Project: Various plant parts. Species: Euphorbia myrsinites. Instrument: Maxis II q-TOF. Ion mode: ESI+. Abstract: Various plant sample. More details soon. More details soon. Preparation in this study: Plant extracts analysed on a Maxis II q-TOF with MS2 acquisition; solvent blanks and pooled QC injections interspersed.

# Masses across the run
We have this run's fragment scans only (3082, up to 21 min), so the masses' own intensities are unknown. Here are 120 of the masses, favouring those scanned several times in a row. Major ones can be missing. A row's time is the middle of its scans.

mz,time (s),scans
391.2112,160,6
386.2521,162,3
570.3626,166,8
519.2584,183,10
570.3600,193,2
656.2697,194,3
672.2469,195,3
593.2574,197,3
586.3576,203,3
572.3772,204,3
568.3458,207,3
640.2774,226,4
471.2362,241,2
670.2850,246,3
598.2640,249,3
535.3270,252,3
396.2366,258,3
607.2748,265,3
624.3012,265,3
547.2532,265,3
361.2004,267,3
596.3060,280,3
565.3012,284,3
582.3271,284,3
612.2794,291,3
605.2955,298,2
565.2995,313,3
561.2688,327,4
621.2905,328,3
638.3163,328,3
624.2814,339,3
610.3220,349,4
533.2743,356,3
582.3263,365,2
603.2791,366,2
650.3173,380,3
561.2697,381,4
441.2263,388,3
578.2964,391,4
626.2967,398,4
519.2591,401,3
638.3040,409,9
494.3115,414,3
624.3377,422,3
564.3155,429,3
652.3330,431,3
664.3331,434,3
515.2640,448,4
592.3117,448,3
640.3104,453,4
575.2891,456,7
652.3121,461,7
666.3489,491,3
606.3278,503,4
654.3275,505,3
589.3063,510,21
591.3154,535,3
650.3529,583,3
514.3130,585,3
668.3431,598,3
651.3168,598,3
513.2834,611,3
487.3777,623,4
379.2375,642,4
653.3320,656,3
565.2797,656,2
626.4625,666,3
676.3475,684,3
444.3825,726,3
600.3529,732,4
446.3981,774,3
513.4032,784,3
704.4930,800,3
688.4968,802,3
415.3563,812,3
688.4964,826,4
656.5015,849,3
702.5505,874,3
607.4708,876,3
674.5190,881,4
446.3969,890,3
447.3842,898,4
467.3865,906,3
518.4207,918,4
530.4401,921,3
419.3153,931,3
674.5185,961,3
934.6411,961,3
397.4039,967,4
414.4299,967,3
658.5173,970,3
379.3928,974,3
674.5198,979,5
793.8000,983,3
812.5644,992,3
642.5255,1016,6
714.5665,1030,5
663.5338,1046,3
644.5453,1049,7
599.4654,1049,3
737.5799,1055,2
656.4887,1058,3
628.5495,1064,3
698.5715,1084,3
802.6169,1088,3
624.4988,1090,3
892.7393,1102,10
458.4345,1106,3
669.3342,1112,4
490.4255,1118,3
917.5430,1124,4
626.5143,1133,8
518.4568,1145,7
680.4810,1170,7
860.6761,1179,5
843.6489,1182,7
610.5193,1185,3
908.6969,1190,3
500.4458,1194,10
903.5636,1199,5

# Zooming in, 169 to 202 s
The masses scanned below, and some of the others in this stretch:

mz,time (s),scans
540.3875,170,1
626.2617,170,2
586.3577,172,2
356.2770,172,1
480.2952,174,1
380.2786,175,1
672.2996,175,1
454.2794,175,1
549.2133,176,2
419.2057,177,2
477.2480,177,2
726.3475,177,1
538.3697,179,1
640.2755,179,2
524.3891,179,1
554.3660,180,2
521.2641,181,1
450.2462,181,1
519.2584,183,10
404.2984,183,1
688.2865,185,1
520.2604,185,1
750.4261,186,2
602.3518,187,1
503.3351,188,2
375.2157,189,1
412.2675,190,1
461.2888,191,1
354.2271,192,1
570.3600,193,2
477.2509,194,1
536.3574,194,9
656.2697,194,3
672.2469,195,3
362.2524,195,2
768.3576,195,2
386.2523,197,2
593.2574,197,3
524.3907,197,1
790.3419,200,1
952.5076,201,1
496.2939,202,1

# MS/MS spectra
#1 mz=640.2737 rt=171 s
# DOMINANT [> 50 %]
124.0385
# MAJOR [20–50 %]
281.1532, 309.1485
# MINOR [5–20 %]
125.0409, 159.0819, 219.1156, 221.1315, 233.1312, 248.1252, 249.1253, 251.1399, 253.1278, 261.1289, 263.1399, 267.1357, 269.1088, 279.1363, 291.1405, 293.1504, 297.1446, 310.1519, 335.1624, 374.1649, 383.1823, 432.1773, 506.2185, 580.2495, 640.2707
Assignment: Ion formula probably C34H42NO11+.
Peaks:
124.0385 C6H6NO2+
219.1156 C17H15+
221.1315 C17H17+
233.1312 C18H17+
249.1253 C18H17O+
253.1278 C10H21O7+
267.1357 C18H19O2+
279.1363 C19H19O2+
281.1532 C19H21O2+
309.1485 C20H21O3+
335.1624 C22H23O3+
374.1649 C13H28NO11+
383.1823 C23H27O5+
432.1773 C26H26NO5+
580.2495 C32H38NO9+ (loss of C2H4O2)
640.2707 C34H42NO11+ (precursor)

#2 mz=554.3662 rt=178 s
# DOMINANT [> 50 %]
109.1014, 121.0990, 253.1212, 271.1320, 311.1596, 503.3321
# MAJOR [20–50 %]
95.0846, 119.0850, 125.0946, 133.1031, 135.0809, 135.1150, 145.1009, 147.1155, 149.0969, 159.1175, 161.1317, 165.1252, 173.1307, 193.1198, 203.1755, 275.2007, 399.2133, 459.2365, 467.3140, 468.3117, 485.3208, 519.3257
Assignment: Ion formula C30H52NO8+; adduct and structure open. This scan alone may not settle the call.

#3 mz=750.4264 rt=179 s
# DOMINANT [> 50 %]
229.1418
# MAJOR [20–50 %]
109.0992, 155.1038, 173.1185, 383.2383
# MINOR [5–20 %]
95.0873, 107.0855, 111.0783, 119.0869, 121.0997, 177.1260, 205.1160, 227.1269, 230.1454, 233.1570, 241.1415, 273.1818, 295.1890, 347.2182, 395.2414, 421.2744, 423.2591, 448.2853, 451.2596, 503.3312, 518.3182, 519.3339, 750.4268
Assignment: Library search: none. Formula: undetermined. Small ions: 107.0855 C8H11+.

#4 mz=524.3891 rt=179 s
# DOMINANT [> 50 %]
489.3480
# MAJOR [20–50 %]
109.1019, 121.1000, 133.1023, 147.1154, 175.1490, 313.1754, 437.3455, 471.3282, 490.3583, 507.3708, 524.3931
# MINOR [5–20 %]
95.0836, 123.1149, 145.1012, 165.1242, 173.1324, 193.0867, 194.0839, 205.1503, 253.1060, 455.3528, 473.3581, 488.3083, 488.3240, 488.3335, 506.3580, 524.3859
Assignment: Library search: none. Formula: undetermined. Small ions: 173.1324 C13H17+, 147.1154 C11H15+, 145.1012 C11H13+.

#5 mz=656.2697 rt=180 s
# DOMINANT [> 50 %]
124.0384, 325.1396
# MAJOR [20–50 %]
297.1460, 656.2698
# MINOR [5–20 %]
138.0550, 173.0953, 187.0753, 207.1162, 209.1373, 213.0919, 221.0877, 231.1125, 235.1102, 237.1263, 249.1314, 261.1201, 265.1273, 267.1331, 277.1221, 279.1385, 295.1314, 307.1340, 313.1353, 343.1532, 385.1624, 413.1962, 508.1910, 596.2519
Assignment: Ion formula probably C34H42NO12+.
Peaks:
124.0384 C6H6NO2+
138.0550 C7H8NO2+
173.0953 C12H13O+
187.0753 C12H11O2+
207.1162 C16H15+
209.1373 C9H21O5+
235.1102 C17H15O+
237.1263 C17H17O+
249.1314 C11H21O6+
265.1273 C11H21O7+
277.1221 C19H17O2+
295.1314 C19H19O3+
297.1460 C19H21O3+
343.1532 C20H23O5+
385.1624 C22H25O6+
656.2698 C34H42NO12+ (precursor)

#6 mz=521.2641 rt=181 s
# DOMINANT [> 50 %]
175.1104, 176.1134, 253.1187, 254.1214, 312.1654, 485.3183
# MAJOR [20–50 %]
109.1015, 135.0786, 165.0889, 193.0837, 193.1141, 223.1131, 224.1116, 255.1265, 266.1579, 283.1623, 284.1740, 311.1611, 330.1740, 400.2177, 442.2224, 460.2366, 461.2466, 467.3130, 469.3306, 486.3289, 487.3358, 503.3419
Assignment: Ion formula probably C28H39O9+. The selected precursor is its M+2 isotope peak.

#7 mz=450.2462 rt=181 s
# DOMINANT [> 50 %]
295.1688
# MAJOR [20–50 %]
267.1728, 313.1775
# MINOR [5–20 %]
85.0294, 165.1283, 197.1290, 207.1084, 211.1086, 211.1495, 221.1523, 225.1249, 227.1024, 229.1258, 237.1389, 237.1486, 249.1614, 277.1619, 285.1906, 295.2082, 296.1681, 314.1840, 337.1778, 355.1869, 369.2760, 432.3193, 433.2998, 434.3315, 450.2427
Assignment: Ion formula C24H36NO7+; adduct and structure open. Some main peaks are unassigned, so the spectrum may be mixed.

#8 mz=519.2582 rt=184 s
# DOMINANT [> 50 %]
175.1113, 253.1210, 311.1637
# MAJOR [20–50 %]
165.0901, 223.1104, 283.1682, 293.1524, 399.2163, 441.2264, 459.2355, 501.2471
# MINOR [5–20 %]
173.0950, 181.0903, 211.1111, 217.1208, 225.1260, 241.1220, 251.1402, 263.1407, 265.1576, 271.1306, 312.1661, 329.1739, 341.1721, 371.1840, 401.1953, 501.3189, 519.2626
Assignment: Likely formula C28H38O9 ([M+H]+, ion C28H39O9+).
Peaks:
165.0901 C10H13O2+
173.0950 C12H13O+
175.1113 C12H15O+
211.1111 C15H15O+
217.1208 C14H17O2+
223.1104 C16H15O+
225.1260 C16H17O+
241.1220 C16H17O2+
253.1210 C17H17O2+
263.1407 C19H19O+
265.1576 C19H21O+
271.1306 C17H19O3+
283.1682 C19H23O2+
293.1524 C20H21O2+
311.1637 C20H23O3+
329.1739 C20H25O4+ (loss of C8H14O5)
341.1721 C21H25O4+ (loss of C7H14O5)
371.1840 C22H27O5+ (loss of C6H12O4)
399.2163 C24H31O5+ (loss of C4H8O4)
401.1953 C23H29O6+ (loss of C5H10O3)
441.2264 C26H33O6+ (loss of C2H6O3)
459.2355 C26H35O7+ (loss of C2H4O2)
501.2471 C28H37O8+ (loss of H2O)
519.2626 C28H39O9+ (precursor)

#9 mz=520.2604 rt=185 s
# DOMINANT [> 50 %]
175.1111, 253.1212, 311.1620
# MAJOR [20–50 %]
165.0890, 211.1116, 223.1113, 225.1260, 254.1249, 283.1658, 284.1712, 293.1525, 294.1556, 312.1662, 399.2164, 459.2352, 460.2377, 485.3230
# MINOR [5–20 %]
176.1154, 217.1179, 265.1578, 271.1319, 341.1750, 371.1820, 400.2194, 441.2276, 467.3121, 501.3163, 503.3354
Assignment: Likely formula C28H38O9 ([M+H]+, ion C28H39O9+). The selected precursor is its M+1 isotope peak.

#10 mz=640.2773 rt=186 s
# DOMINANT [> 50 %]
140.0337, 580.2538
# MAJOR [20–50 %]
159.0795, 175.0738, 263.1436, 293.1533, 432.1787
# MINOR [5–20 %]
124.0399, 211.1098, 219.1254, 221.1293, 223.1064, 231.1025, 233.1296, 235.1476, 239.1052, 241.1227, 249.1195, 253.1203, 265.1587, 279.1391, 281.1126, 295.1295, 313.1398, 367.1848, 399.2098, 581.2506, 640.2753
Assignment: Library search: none. Formula: undetermined. Precursor loses C2H4O2 to 580.2538. Small ions: 140.0337 C6H6NO3+.

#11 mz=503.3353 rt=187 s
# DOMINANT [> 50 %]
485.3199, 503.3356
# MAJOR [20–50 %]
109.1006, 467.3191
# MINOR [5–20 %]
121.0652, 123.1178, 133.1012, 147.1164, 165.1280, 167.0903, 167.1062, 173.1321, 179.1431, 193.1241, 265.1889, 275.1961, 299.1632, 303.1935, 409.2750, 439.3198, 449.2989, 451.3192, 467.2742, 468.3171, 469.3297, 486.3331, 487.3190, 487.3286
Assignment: Ion formula probably C30H47O6+.

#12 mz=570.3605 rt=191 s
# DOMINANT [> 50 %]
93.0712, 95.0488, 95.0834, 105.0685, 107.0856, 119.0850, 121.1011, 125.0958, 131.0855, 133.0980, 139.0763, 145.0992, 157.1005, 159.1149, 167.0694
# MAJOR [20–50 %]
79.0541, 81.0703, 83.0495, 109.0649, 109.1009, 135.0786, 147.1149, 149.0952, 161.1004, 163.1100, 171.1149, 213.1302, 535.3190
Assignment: Likely formula C30H48O9 ([M+NH4]+, ion C30H52NO9+).
Peaks:
79.0541 C6H7+
81.0703 C6H9+
83.0495 C5H7O+
95.0488 C6H7O+
105.0685 C8H9+
107.0856 C8H11+
109.0649 C7H9O+
109.1009 C8H13+
119.0850 C9H11+
125.0958 C8H13O+
131.0855 C10H11+
149.0952 C10H13O+
157.1005 C12H13+
167.0694 C9H11O3+

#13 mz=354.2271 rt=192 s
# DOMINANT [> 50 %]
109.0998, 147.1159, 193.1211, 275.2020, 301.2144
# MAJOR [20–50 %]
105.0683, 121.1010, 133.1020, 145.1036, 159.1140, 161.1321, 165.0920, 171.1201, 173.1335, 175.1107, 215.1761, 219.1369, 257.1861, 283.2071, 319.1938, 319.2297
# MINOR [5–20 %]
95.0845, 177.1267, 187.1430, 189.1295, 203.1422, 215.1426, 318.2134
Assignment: Ion formula C19H32NO5+; adduct and structure open.

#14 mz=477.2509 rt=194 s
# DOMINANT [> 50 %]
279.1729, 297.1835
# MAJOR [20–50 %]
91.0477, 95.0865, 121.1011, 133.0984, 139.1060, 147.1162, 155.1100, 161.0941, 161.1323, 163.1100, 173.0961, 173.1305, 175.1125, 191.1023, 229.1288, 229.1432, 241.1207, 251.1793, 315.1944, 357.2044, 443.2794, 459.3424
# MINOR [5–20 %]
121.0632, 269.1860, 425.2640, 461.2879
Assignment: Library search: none. Formula: undetermined. Small ions: 147.1162 C11H15+.

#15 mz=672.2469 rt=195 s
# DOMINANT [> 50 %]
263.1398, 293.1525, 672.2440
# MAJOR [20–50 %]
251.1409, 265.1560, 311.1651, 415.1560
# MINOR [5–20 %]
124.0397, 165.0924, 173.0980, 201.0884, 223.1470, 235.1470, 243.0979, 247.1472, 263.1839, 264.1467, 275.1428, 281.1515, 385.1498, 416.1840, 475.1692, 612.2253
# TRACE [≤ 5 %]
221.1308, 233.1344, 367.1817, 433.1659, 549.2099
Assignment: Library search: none. Formula: undetermined. Precursor loses C2H4O2 to 612.2253. Small ions: 124.0397 C6H6NO2+.

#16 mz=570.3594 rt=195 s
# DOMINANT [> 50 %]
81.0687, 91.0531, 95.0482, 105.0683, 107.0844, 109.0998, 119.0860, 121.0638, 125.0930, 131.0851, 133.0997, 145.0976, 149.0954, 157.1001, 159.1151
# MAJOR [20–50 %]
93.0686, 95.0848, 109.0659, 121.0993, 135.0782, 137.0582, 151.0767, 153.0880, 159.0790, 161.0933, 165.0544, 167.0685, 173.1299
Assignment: Ion formula C30H52NO9+; adduct and structure open.
Peaks:
81.0687 C6H9+
91.0531 C7H7+
93.0686 C7H9+
95.0482 C6H7O+
95.0848 C7H11+
107.0844 C8H11+
109.0998 C8H13+
121.0638 C8H9O+
131.0851 C10H11+
137.0582 C8H9O2+
149.0954 C10H13O+
157.1001 C12H13+
159.0790 C11H11O+
165.0544 C9H9O3+
167.0685 C9H11O3+

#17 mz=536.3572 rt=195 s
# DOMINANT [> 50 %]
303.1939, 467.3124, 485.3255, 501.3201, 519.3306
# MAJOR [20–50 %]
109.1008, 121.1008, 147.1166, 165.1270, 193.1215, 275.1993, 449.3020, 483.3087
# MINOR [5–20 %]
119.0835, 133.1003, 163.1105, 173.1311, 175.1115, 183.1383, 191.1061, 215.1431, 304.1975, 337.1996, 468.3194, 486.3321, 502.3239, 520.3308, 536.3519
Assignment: Likely formula C30H46O7 ([M+NH4]+, ion C30H50NO7+).
Peaks:
109.1008 C8H13+
147.1166 C11H15+
163.1105 C11H15O+
165.1270 C11H17O+
173.1311 C13H17+
175.1115 C12H15O+
191.1061 C12H15O2+
193.1215 C12H17O2+
215.1431 C15H19O+
275.1993 C18H27O2+
303.1939 C19H27O3+
337.1996 C19H29O5+ (loss of C11H21NO2)
483.3087 C30H43O5+ (loss of 2 H2O + NH3)
501.3201 C30H45O6+ (loss of H2O + NH3)
519.3306 C30H47O7+ (loss of NH3)
536.3519 C30H50NO7+ (precursor)

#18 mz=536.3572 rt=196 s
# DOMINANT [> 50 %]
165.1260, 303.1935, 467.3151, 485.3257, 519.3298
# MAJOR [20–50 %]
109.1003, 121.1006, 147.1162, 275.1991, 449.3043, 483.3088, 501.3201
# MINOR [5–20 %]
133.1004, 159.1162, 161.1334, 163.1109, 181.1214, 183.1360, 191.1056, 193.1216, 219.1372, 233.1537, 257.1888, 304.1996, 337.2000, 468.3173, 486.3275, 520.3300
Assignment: Likely formula C30H46O7 ([M+NH4]+, ion C30H50NO7+).
Peaks:
109.1003 C8H13+
147.1162 C11H15+
159.1162 C12H15+
163.1109 C11H15O+
165.1260 C11H17O+
181.1214 C11H17O2+
183.1360 C11H19O2+
191.1056 C12H15O2+
193.1216 C12H17O2+
219.1372 C14H19O2+
233.1537 C15H21O2+
257.1888 C18H25O+
275.1991 C18H27O2+
303.1935 C19H27O3+
337.2000 C19H29O5+ (loss of C11H21NO2)
483.3088 C30H43O5+ (loss of 2 H2O + NH3)
501.3201 C30H45O6+ (loss of H2O + NH3)
519.3298 C30H47O7+ (loss of NH3)

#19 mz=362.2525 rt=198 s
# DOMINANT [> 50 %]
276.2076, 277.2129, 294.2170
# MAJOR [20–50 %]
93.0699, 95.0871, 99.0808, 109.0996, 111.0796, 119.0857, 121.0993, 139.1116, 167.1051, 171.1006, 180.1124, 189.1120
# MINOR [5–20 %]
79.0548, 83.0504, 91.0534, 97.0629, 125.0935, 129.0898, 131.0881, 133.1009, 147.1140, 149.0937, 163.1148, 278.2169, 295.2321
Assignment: Likely formula C18H32O6 ([M+NH4]+, ion C18H36NO6+).

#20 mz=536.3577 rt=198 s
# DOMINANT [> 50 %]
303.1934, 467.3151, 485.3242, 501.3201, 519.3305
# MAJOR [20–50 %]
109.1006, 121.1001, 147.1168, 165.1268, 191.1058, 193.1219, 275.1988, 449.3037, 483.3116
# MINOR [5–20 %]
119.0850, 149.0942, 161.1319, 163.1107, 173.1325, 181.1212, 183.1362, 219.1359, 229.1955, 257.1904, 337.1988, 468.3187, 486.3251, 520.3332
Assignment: Likely formula C30H46O7 ([M+NH4]+, ion C30H50NO7+).
Peaks:
109.1006 C8H13+
119.0850 C9H11+
147.1168 C11H15+
163.1107 C11H15O+
165.1268 C11H17O+
173.1325 C13H17+
181.1212 C11H17O2+
183.1362 C11H19O2+
191.1058 C12H15O2+
193.1219 C12H17O2+
219.1359 C14H19O2+
275.1988 C18H27O2+
303.1934 C19H27O3+
337.1988 C19H29O5+ (loss of C11H21NO2)
501.3201 C30H45O6+ (loss of H2O + NH3)
519.3305 C30H47O7+ (loss of NH3)

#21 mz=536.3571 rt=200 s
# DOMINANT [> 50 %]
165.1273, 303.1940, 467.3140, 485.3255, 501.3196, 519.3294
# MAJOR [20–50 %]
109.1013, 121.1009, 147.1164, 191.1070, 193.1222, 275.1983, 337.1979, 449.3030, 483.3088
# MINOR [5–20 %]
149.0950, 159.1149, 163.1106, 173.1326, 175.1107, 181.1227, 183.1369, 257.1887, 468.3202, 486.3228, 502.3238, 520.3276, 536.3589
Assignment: Likely formula C30H46O7 ([M+NH4]+, ion C30H50NO7+).
Peaks:
109.1013 C8H13+
147.1164 C11H15+
149.0950 C10H13O+
163.1106 C11H15O+
165.1273 C11H17O+
173.1326 C13H17+
175.1107 C12H15O+
183.1369 C11H19O2+
193.1222 C12H17O2+
257.1887 C18H25O+
275.1983 C18H27O2+
303.1940 C19H27O3+
337.1979 C19H29O5+ (loss of C11H21NO2)
483.3088 C30H43O5+ (loss of 2 H2O + NH3)
501.3196 C30H45O6+ (loss of H2O + NH3)
519.3294 C30H47O7+ (loss of NH3)
520.3276 C29H46NO7+ (loss of CH4)
536.3589 C30H50NO7+ (precursor)

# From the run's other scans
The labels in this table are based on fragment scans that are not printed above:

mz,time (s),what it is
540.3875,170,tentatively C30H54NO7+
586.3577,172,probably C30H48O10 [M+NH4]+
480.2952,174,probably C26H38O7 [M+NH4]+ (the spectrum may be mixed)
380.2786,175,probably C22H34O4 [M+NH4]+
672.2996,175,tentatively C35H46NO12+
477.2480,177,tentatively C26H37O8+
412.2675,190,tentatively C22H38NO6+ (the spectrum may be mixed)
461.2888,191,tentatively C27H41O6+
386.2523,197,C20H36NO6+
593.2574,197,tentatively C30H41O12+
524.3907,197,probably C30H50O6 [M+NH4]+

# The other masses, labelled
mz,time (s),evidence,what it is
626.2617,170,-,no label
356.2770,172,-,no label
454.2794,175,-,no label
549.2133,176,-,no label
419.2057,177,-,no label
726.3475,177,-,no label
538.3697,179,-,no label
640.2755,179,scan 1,tentatively C34H42NO11+
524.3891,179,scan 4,no label
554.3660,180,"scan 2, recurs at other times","probably C30H52NO8+ (perhaps background, or a peak's tail)"
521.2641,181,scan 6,perhaps an isotope peak of C28H39O9+
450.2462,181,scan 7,probably C24H36NO7+ (the spectrum may be mixed)
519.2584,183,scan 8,probably C28H38O9 [M+H]+
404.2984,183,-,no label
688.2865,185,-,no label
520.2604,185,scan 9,perhaps an isotope peak of C28H39O9+
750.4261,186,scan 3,no label
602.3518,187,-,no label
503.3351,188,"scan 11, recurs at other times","tentatively C30H47O6+ (perhaps background, or a peak's tail)"
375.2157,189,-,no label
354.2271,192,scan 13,probably C19H32NO5+
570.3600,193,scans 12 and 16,probably C30H48O9 [M+NH4]+
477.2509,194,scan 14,no label
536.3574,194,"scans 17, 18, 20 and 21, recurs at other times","probably C30H46O7 [M+NH4]+ (perhaps background, or a peak's tail)"
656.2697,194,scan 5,tentatively C34H42NO12+
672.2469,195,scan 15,no label
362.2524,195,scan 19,probably C18H32O6 [M+NH4]+
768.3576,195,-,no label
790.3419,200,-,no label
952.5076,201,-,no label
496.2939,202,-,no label